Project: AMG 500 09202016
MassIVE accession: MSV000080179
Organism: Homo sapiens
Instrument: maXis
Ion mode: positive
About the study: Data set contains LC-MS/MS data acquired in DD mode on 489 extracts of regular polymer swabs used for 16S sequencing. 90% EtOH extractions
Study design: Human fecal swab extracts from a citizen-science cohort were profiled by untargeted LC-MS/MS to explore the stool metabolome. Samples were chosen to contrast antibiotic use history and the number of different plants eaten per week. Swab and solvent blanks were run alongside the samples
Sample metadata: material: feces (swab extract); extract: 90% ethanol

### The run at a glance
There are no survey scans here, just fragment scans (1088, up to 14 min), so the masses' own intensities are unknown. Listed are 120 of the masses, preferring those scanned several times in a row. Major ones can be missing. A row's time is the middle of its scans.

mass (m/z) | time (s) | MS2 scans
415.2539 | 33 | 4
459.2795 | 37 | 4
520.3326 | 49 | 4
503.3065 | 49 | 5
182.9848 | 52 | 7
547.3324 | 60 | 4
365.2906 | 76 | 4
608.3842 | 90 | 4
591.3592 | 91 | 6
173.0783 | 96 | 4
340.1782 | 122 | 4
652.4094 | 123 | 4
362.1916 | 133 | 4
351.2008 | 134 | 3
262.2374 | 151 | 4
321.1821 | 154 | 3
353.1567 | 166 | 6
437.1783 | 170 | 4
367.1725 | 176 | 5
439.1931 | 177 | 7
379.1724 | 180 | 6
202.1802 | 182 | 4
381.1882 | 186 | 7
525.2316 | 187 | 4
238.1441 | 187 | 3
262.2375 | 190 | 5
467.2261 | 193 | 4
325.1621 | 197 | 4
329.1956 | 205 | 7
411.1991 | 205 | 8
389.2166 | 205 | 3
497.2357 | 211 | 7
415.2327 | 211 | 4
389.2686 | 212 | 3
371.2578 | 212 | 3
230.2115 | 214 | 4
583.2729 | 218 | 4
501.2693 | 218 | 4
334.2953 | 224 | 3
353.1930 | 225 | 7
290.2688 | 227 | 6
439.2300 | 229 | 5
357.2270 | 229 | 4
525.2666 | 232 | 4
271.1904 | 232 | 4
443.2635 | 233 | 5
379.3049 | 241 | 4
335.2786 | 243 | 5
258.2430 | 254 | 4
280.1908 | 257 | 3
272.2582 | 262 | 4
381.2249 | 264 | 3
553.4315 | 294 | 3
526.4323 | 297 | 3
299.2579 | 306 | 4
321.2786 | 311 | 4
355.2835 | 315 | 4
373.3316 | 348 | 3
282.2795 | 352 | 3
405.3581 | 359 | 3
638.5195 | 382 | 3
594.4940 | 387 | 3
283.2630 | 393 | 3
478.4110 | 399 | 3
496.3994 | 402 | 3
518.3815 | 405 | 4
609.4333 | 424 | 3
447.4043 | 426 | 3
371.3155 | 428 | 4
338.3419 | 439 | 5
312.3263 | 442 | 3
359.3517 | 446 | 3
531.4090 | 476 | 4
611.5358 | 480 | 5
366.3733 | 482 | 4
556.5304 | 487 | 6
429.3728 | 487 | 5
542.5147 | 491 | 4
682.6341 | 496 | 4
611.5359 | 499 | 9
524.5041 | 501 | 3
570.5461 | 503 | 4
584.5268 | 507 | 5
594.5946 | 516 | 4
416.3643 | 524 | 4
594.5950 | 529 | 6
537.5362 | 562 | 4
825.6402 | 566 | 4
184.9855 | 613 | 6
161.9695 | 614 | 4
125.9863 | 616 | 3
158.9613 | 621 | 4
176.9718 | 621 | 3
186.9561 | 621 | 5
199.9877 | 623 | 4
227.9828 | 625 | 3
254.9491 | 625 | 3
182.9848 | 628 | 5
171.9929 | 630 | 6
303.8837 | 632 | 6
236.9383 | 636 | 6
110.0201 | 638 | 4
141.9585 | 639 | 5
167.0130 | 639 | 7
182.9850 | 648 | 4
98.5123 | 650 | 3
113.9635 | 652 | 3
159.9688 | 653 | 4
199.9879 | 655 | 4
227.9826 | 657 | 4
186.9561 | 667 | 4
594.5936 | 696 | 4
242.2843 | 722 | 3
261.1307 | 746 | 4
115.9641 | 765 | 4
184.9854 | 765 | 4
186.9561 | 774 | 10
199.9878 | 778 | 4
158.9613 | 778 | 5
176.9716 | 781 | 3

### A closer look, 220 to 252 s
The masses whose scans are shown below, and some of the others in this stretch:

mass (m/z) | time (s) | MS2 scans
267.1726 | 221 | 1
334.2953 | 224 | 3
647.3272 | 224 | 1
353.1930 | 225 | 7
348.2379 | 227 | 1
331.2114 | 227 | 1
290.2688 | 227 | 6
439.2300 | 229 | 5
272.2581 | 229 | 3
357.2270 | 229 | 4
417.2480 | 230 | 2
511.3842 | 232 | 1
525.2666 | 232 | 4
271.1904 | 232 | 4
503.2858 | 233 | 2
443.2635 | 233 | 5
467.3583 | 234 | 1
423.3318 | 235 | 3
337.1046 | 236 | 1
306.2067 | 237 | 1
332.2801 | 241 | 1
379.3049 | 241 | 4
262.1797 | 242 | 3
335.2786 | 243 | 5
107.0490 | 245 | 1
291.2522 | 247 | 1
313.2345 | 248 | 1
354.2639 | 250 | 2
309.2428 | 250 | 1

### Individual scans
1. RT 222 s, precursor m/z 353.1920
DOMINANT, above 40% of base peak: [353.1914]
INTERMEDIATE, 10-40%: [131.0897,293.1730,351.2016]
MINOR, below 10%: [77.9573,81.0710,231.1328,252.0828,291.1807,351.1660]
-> Best ion formula, uncertain: C17H30NaO6+. This scan alone may not settle the call.

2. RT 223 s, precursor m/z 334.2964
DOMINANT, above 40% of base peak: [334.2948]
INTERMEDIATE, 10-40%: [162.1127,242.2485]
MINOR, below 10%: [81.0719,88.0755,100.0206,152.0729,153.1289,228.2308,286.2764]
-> Best ion formula, uncertain: C18H40NO4+. This scan alone may not settle the call.
Peaks:
m/z 88.0755 C4H10NO+
m/z 162.1127 C7H16NO3+
m/z 228.2308 C14H30NO+
m/z 242.2485 C15H32NO+ (C3H8O3 lost)
m/z 334.2948 C18H40NO4+ precursor

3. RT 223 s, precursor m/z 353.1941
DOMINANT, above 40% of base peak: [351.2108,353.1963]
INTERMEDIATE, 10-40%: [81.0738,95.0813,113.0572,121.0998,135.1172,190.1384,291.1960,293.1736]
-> Precursor loses C2H4O2 to 293.1736. Low-mass fragments fit 135.1172 C10H15+.

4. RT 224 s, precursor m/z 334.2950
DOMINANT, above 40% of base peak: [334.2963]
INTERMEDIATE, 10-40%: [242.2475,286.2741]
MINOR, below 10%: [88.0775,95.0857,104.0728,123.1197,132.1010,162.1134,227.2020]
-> Best ion formula, uncertain: C18H40NO4+.
Candidates for C18H36O4 [M+NH4]+, with the chance of each:
10,18-dihydroxyoctadecanoic acid, O=C(O)CCCCCCCCC(O)CCCCCCCCO (0.14)
9,18-dihydroxyoctadecanoic acid, O=C(O)CCCCCCCC(O)CCCCCCCCCO (0.08)
other (0.78)
Peaks:
m/z 95.0857 C7H11+
m/z 132.1010 C6H14NO2+
m/z 162.1134 C7H16NO3+
m/z 242.2475 C15H32NO+ (C3H8O3 lost)
m/z 286.2741 C17H36NO2+ (CH4O2 lost)
m/z 334.2963 C18H40NO4+ precursor

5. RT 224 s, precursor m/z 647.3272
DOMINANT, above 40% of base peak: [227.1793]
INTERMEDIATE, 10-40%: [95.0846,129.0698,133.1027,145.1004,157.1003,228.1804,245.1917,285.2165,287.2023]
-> Best ion formula, uncertain: C31H51O14+. This ion alone may not settle the call.
Peaks:
m/z 95.0846 C7H11+
m/z 129.0698 C10H9+
m/z 145.1004 C11H13+
m/z 157.1003 C12H13+
m/z 227.1793 C17H23+
m/z 287.2023 C19H27O2+

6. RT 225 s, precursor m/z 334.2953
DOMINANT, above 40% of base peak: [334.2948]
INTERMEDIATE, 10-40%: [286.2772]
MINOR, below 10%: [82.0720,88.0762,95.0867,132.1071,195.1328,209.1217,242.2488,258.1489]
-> Best ion formula, uncertain: C18H40NO4+. This scan alone may not settle the call.

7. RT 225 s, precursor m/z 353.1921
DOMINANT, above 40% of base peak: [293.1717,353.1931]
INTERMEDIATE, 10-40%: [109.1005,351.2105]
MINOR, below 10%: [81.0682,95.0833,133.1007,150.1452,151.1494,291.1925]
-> Best ion formula, uncertain: C17H30NaO6+.
Peaks:
m/z 109.1005 C8H13+
m/z 133.1007 C10H13+
m/z 291.1925 C16H28NaO3+ (CH2O3 lost)
m/z 293.1717 C15H26NaO4+ (C2H4O2 lost)
m/z 353.1931 C17H30NaO6+ precursor

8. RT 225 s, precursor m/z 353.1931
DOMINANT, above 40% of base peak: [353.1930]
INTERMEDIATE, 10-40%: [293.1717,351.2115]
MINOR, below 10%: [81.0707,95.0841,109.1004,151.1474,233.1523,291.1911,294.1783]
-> Likely formula C17H30O6 ([M+Na]+, ion C17H30NaO6+).
Candidates for C17H30O6 [M+Na]+, with the chance of each:
(3,7-diacetyloxy-2,8-dimethylnonan-5-yl) acetate, CC(=O)OC(CC(OC(C)=O)C(C)C)CC(OC(C)=O)C(C)C (0.11)
2,2-bis(acetyloxymethyl)nonyl acetate, CCCCCCCC(COC(C)=O)(COC(C)=O)COC(C)=O (0.11)
other (0.78)
Peaks:
m/z 81.0707 C6H9+
m/z 109.1004 C8H13+
m/z 151.1474 C11H19+
m/z 291.1911 C16H28NaO3+ (CH2O3 lost)
m/z 293.1717 C15H26NaO4+ (C2H4O2 lost)
m/z 353.1930 C17H30NaO6+ precursor

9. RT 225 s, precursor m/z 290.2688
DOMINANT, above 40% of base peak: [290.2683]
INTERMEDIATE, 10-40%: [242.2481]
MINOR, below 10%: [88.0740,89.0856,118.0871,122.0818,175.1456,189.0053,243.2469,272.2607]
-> Composition C16H36NO3+; not identified further. This scan alone may not settle the call.
Peaks:
m/z 118.0871 C5H12NO2+
m/z 122.0818 C4H12NO3+
m/z 242.2481 C15H32NO+ (CH4O2 lost)
m/z 290.2683 C16H36NO3+ precursor

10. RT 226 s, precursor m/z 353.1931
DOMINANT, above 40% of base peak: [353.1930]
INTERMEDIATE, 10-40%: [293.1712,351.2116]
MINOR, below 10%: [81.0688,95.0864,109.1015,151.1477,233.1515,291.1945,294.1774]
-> Likely formula C17H30O6 ([M+Na]+, ion C17H30NaO6+).
Candidates for C17H30O6 [M+Na]+, with the chance of each:
(3,7-diacetyloxy-2,8-dimethylnonan-5-yl) acetate, CC(=O)OC(CC(OC(C)=O)C(C)C)CC(OC(C)=O)C(C)C (0.11)
2,2-bis(acetyloxymethyl)nonyl acetate, CCCCCCCC(COC(C)=O)(COC(C)=O)COC(C)=O (0.11)
other (0.78)
Peaks:
m/z 81.0688 C6H9+
m/z 95.0864 C7H11+
m/z 109.1015 C8H13+
m/z 151.1477 C11H19+
m/z 233.1515 C13H22NaO2+
m/z 291.1945 C16H28NaO3+ (CH2O3 lost)
m/z 293.1712 C15H26NaO4+ (C2H4O2 lost)
m/z 353.1930 C17H30NaO6+ precursor

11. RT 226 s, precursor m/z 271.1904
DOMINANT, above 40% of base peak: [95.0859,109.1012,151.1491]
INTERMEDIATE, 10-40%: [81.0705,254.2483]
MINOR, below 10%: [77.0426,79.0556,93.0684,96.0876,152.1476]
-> Likely formula C15H26O4 ([M+H]+, ion C15H27O4+). This scan alone may not settle the call.
Peaks:
m/z 81.0705 C6H9+
m/z 95.0859 C7H11+
m/z 109.1012 C8H13+
m/z 151.1491 C11H19+

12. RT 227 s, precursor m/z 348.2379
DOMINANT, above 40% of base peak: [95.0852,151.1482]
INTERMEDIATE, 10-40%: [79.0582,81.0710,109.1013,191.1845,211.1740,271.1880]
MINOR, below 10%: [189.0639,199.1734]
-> Comes out with scan 8, and the two masses fit one molecule, C17H30O6, as [M+Na]+ there and [M+NH4]+ here. The ion is then C17H34NO6+.
Candidates for C17H30O6 [M+NH4]+, with the chance of each:
(3,7-diacetyloxy-2,8-dimethylnonan-5-yl) acetate, CC(=O)OC(CC(OC(C)=O)C(C)C)CC(OC(C)=O)C(C)C (0.09)
2,2-bis(acetyloxymethyl)nonyl acetate, CCCCCCCC(COC(C)=O)(COC(C)=O)COC(C)=O (0.03)
other (0.88)
Peaks:
m/z 95.0852 C7H11+
m/z 109.1013 C8H13+
m/z 151.1482 C11H19+

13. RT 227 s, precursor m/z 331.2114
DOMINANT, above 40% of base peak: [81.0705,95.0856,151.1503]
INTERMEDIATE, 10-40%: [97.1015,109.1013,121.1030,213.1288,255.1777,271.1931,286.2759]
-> Appears at about the same time as scan 8, and together they fit one molecule, C17H30O6, as [M+Na]+ there and [M+H]+ here. That would make the ion C17H31O6+.
Peaks:
m/z 81.0705 C6H9+
m/z 95.0856 C7H11+
m/z 97.1015 C7H13+
m/z 109.1013 C8H13+
m/z 213.1288 C15H17O+

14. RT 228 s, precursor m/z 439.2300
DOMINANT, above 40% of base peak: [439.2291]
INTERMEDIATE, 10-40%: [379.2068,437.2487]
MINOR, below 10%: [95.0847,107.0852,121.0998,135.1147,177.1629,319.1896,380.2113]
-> Likely formula C21H36O8 ([M+Na]+, ion C21H36NaO8+). Likely class: Carboxylic acids and derivatives.
Peaks:
m/z 95.0847 C7H11+
m/z 107.0852 C8H11+
m/z 177.1629 C13H21+
m/z 379.2068 C19H32NaO6+ (C2H4O2 lost)
m/z 439.2291 C21H36NaO8+ precursor

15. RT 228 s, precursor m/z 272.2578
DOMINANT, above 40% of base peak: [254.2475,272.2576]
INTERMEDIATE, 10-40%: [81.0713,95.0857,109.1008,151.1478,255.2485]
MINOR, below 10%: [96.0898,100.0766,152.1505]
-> Composition C16H34NO2+; not identified further. This scan alone may not settle the call.
Peaks:
m/z 95.0857 C7H11+
m/z 100.0766 C5H10NO+
m/z 109.1008 C8H13+
m/z 254.2475 C16H32NO+ (H2O lost)
m/z 272.2576 C16H34NO2+ precursor

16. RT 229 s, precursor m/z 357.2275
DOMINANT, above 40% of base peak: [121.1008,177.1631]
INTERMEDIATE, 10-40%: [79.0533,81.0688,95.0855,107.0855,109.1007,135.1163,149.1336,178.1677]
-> Likely formula C19H32O6 ([M+H]+, ion C19H33O6+).
Peaks:
m/z 79.0533 C6H7+
m/z 81.0688 C6H9+
m/z 95.0855 C7H11+
m/z 107.0855 C8H11+
m/z 109.1007 C8H13+
m/z 121.1008 C9H13+
m/z 135.1163 C10H15+
m/z 177.1631 C13H21+

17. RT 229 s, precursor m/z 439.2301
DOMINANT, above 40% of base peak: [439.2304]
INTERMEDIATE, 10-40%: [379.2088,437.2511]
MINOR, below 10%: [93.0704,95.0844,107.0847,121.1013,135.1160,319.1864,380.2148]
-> Likely formula C21H36O8 ([M+Na]+, ion C21H36NaO8+). Likely class: Carboxylic acids and derivatives.
Peaks:
m/z 93.0704 C7H9+
m/z 95.0844 C7H11+
m/z 107.0847 C8H11+
m/z 121.1013 C9H13+
m/z 135.1160 C10H15+
m/z 319.1864 C17H28NaO4+
m/z 379.2088 C19H32NaO6+ (C2H4O2 lost)
m/z 439.2304 C21H36NaO8+ precursor

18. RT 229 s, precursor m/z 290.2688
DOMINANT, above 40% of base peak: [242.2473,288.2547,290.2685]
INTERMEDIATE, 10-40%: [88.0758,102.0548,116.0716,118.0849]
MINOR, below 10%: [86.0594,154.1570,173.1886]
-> Composition C16H36NO3+; not identified further.
Peaks:
m/z 86.0594 C4H8NO+
m/z 88.0758 C4H10NO+
m/z 102.0548 C4H8NO2+
m/z 116.0716 C5H10NO2+
m/z 242.2473 C15H32NO+ (CH4O2 lost)
m/z 290.2685 C16H36NO3+ precursor

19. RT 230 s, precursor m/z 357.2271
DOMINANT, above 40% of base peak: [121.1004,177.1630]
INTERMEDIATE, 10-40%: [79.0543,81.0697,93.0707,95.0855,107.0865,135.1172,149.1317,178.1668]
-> Likely formula C19H32O6 ([M+H]+, ion C19H33O6+).
Peaks:
m/z 79.0543 C6H7+
m/z 81.0697 C6H9+
m/z 93.0707 C7H9+
m/z 95.0855 C7H11+
m/z 107.0865 C8H11+
m/z 121.1004 C9H13+
m/z 135.1172 C10H15+
m/z 149.1317 C11H17+
m/z 177.1630 C13H21+

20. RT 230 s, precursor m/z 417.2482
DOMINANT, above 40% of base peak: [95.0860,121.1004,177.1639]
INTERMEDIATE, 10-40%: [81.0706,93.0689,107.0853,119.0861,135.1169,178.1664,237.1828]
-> Appears at about the same time as scan 14, and together they fit one molecule, C21H36O8, as [M+Na]+ there and [M+H]+ here. So this ion is probably C21H37O8+.
Peaks:
m/z 81.0706 C6H9+
m/z 93.0689 C7H9+
m/z 95.0860 C7H11+
m/z 107.0853 C8H11+
m/z 119.0861 C9H11+
m/z 121.1004 C9H13+
m/z 135.1169 C10H15+
m/z 177.1639 C13H21+

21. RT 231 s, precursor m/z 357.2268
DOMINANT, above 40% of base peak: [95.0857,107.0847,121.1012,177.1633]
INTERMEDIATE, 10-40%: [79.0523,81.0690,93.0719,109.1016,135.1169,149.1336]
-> Likely formula C19H32O6 ([M+H]+, ion C19H33O6+).
Peaks:
m/z 81.0690 C6H9+
m/z 95.0857 C7H11+
m/z 107.0847 C8H11+
m/z 109.1016 C8H13+
m/z 121.1012 C9H13+
m/z 135.1169 C10H15+
m/z 177.1633 C13H21+

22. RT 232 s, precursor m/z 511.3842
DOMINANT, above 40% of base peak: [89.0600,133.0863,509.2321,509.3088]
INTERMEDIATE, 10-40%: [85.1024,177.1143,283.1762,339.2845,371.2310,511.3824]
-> Best ion formula, uncertain: C26H55O9+. This scan alone may not settle the call.

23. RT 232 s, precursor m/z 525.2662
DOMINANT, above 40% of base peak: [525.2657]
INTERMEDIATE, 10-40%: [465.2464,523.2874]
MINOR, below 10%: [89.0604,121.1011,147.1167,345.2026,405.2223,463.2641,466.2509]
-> Best ion formula, uncertain: C25H42NaO10+. This scan alone may not settle the call.
Peaks:
m/z 89.0604 C4H9O2+
m/z 121.1011 C9H13+
m/z 147.1167 C11H15+
m/z 345.2026 C19H30NaO4+
m/z 405.2223 C21H34NaO6+
m/z 463.2641 C24H40NaO7+ (CH2O3 lost)
m/z 465.2464 C23H38NaO8+ (C2H4O2 lost)
m/z 525.2657 C25H42NaO10+ precursor

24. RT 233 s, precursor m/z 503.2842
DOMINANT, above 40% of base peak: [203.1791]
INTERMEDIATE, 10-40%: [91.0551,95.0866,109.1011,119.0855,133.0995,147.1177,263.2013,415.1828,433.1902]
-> Best ion formula, uncertain: C25H43O10+. This ion alone may not settle the call.
Peaks:
m/z 91.0551 C7H7+
m/z 95.0866 C7H11+
m/z 109.1011 C8H13+
m/z 119.0855 C9H11+
m/z 147.1177 C11H15+
m/z 203.1791 C15H23+
m/z 263.2013 C17H27O2+

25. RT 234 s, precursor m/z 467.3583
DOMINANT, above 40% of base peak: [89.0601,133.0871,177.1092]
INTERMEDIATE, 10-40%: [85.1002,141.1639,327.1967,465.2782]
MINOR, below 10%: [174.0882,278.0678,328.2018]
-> Best ion formula, uncertain: C24H51O8+. This scan alone may not settle the call.

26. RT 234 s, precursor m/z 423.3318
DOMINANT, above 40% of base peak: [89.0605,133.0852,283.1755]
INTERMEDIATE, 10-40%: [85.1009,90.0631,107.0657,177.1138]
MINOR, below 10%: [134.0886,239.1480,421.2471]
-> Best ion formula, uncertain: C22H47O7+. This scan alone may not settle the call.
Candidates for C22H46O7 [M+H]+, with the chance of each:
CCCCCCCCCCOCCOCCOCCOCCOCCOCCO (0.24)
OCCCCCCCCCCCCOCCOCCOCCOCCOCCO (0.04)
other (0.72)
Peaks:
m/z 85.1009 C6H13+
m/z 89.0605 C4H9O2+
m/z 133.0852 C6H13O3+
m/z 239.1480 C10H23O6+
m/z 283.1755 C12H27O7+

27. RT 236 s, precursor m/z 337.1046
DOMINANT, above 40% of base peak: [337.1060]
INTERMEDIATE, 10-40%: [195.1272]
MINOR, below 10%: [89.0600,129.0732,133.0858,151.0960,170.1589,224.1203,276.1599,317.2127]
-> Best ion formula, uncertain: C18H18NaO5+. This scan alone may not settle the call.

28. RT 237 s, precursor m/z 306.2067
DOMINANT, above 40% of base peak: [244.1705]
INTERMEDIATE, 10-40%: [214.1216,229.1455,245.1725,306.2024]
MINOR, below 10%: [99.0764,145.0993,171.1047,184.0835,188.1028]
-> Likely formula C18H27NO3 ([M+H]+, ion C18H28NO3+). This scan alone may not settle the call.
Candidates for C18H27NO3 [M+H]+, with the chance of each:
Droxypropine, CCC(=O)C1(c2ccccc2)CCN(CCOCCO)CC1 (0.17)
other (0.83)
Peaks:
m/z 229.1455 C15H19NO+•
m/z 244.1705 C16H22NO+ (C2H6O2 lost)

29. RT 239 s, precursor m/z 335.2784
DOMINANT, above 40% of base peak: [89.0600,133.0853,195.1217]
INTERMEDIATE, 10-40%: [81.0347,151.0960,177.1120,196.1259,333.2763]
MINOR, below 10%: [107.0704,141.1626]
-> Tentatively 2-[2-[2-(2-decoxyethoxy)ethoxy]ethoxy]ethanol, CCCCCCCCCCOCCOCCOCCOCCO or a related isomer (C18H38O5, [M+H]+). Likely class: Organooxygen compounds.
Peaks:
m/z 107.0704 C4H11O3+
m/z 151.0960 C6H15O4+
m/z 195.1217 C8H19O5+

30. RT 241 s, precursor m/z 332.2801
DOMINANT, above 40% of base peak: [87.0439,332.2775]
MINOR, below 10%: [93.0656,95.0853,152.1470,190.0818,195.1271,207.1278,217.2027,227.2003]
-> Best ion formula, uncertain: C18H38NO4+. This scan alone may not settle the call.
Peaks:
m/z 87.0439 C4H7O2+
m/z 95.0853 C7H11+
m/z 227.2003 C14H27O2+
m/z 332.2775 C18H38NO4+ precursor

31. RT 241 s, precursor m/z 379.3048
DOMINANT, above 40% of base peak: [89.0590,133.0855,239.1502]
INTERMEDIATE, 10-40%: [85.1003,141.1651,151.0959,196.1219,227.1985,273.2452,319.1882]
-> Likely formula C20H42O6 ([M+H]+, ion C20H43O6+). Likely class: Organooxygen compounds.
Candidates for C20H42O6 [M+H]+, with the chance of each:
2-[2-[2-[2-(2-decoxyethoxy)ethoxy]ethoxy]ethoxy]ethanol, CCCCCCCCCCOCCOCCOCCOCCOCCO (0.37)
CCCCCCCC(C)COCCOCCOCCOCCOCCO (0.09)
CCCCCCC(C)CCOCCOCCOCCOCCOCCO (0.07)
CC(C)CCCCCCCOCCOCCOCCOCCOCCO (0.04)
other (0.43)
Peaks:
m/z 85.1003 C6H13+
m/z 89.0590 C4H9O2+
m/z 133.0855 C6H13O3+
m/z 151.0959 C6H15O4+
m/z 239.1502 C10H23O6+

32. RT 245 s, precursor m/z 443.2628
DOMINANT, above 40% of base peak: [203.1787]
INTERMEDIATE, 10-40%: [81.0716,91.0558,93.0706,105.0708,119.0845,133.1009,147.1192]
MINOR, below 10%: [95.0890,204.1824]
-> Likely formula C23H38O8 ([M+H]+, ion C23H39O8+). This scan alone may not settle the call.
Peaks:
m/z 93.0706 C7H9+
m/z 105.0708 C8H9+
m/z 119.0845 C9H11+
m/z 133.1009 C10H13+
m/z 203.1787 C15H23+

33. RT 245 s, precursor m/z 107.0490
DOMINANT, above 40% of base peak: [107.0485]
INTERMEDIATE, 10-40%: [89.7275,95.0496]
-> Composition C7H7O+; not identified further. This scan alone may not settle the call.

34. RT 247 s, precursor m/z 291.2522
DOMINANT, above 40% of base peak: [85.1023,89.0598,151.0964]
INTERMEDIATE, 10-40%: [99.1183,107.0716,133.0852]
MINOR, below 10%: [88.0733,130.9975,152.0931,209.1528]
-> Likely formula C16H34O4 ([M+H]+, ion C16H35O4+). This scan alone may not settle the call.
Candidates for C16H34O4 [M+H]+, with the chance of each:
2-[2-(2-decoxyethoxy)ethoxy]ethanol, CCCCCCCCCCOCCOCCOCCO (0.31)
other (0.69)
Peaks:
m/z 151.0964 C6H15O4+

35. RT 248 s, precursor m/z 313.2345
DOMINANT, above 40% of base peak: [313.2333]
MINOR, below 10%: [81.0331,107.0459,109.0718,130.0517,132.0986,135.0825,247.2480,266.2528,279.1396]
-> Comes out with scan 34, and the two masses fit one molecule, C16H34O4, as [M+H]+ there and [M+Na]+ here. So this ion is probably C16H34NaO4+.

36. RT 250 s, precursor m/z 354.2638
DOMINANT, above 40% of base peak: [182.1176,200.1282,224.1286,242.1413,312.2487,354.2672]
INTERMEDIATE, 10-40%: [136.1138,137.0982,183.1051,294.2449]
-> Unassigned.

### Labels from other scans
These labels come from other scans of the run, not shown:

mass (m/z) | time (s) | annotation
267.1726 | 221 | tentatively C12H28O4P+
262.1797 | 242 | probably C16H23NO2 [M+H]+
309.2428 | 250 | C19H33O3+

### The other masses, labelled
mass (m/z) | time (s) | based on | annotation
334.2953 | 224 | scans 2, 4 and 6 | tentatively C18H40NO4+
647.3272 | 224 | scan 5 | tentatively C31H51O14+
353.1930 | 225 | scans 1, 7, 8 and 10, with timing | probably [M+Na]+ of the molecule that gives 348.2379 (C17H30O6)
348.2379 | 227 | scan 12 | probably C17H30O6 [M+NH4]+
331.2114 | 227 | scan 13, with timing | probably [M+H]+ of the molecule that gives 348.2379 (C17H30O6)
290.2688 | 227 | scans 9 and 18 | probably C16H36NO3+
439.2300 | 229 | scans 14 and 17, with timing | probably [M+Na]+ of the molecule that gives 417.2480 (C21H36O8)
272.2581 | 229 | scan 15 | probably C16H34NO2+
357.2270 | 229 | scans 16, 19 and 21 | probably C19H32O6 [M+H]+
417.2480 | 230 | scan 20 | probably C21H36O8 [M+H]+
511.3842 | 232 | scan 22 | tentatively C26H55O9+, in a PEG-type series, so probably a contaminant
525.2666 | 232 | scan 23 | tentatively C25H42NaO10+
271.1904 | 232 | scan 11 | probably C15H26O4 [M+H]+
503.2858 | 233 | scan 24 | tentatively C25H43O10+
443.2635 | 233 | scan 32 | probably C23H38O8 [M+H]+
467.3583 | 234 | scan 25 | tentatively C24H51O8+, in a PEG-type series, so probably a contaminant
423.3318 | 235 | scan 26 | tentatively C22H47O7+, in a PEG-type series, so probably a contaminant
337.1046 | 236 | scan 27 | tentatively C18H18NaO5+
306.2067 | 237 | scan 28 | probably C18H27NO3 [M+H]+
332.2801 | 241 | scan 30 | tentatively C18H38NO4+
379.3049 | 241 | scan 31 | probably C20H42O6 [M+H]+, in a PEG-type series, so probably a contaminant
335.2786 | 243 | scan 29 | tentatively 2-[2-[2-(2-decoxyethoxy)ethoxy]ethoxy]ethanol or an isomer, C18H38O5 [M+H]+, usually a lab contaminant
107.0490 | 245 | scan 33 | probably C7H7O+
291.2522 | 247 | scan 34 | probably C16H34O4 [M+H]+, in a PEG-type series, so probably a contaminant
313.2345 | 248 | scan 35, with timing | probably [M+Na]+ of the molecule that gives 291.2522 (C16H34O4), in a PEG-type series, so probably a contaminant
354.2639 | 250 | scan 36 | unassigned

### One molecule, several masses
- At 227 s, 3 masses probably come from one molecule, C17H30O6: 348.2379 [M+NH4]+, 331.2114 [M+H]+ and 353.1930 [M+Na]+.
- At 230 s, 2 masses probably come from one molecule, C21H36O8: 417.2480 [M+H]+ and 439.2300 [M+Na]+.
- At 247 s, 2 masses probably come from one molecule, C16H34O4, in a PEG-type series, so probably a contaminant: 291.2522 [M+H]+ and 313.2345 [M+Na]+.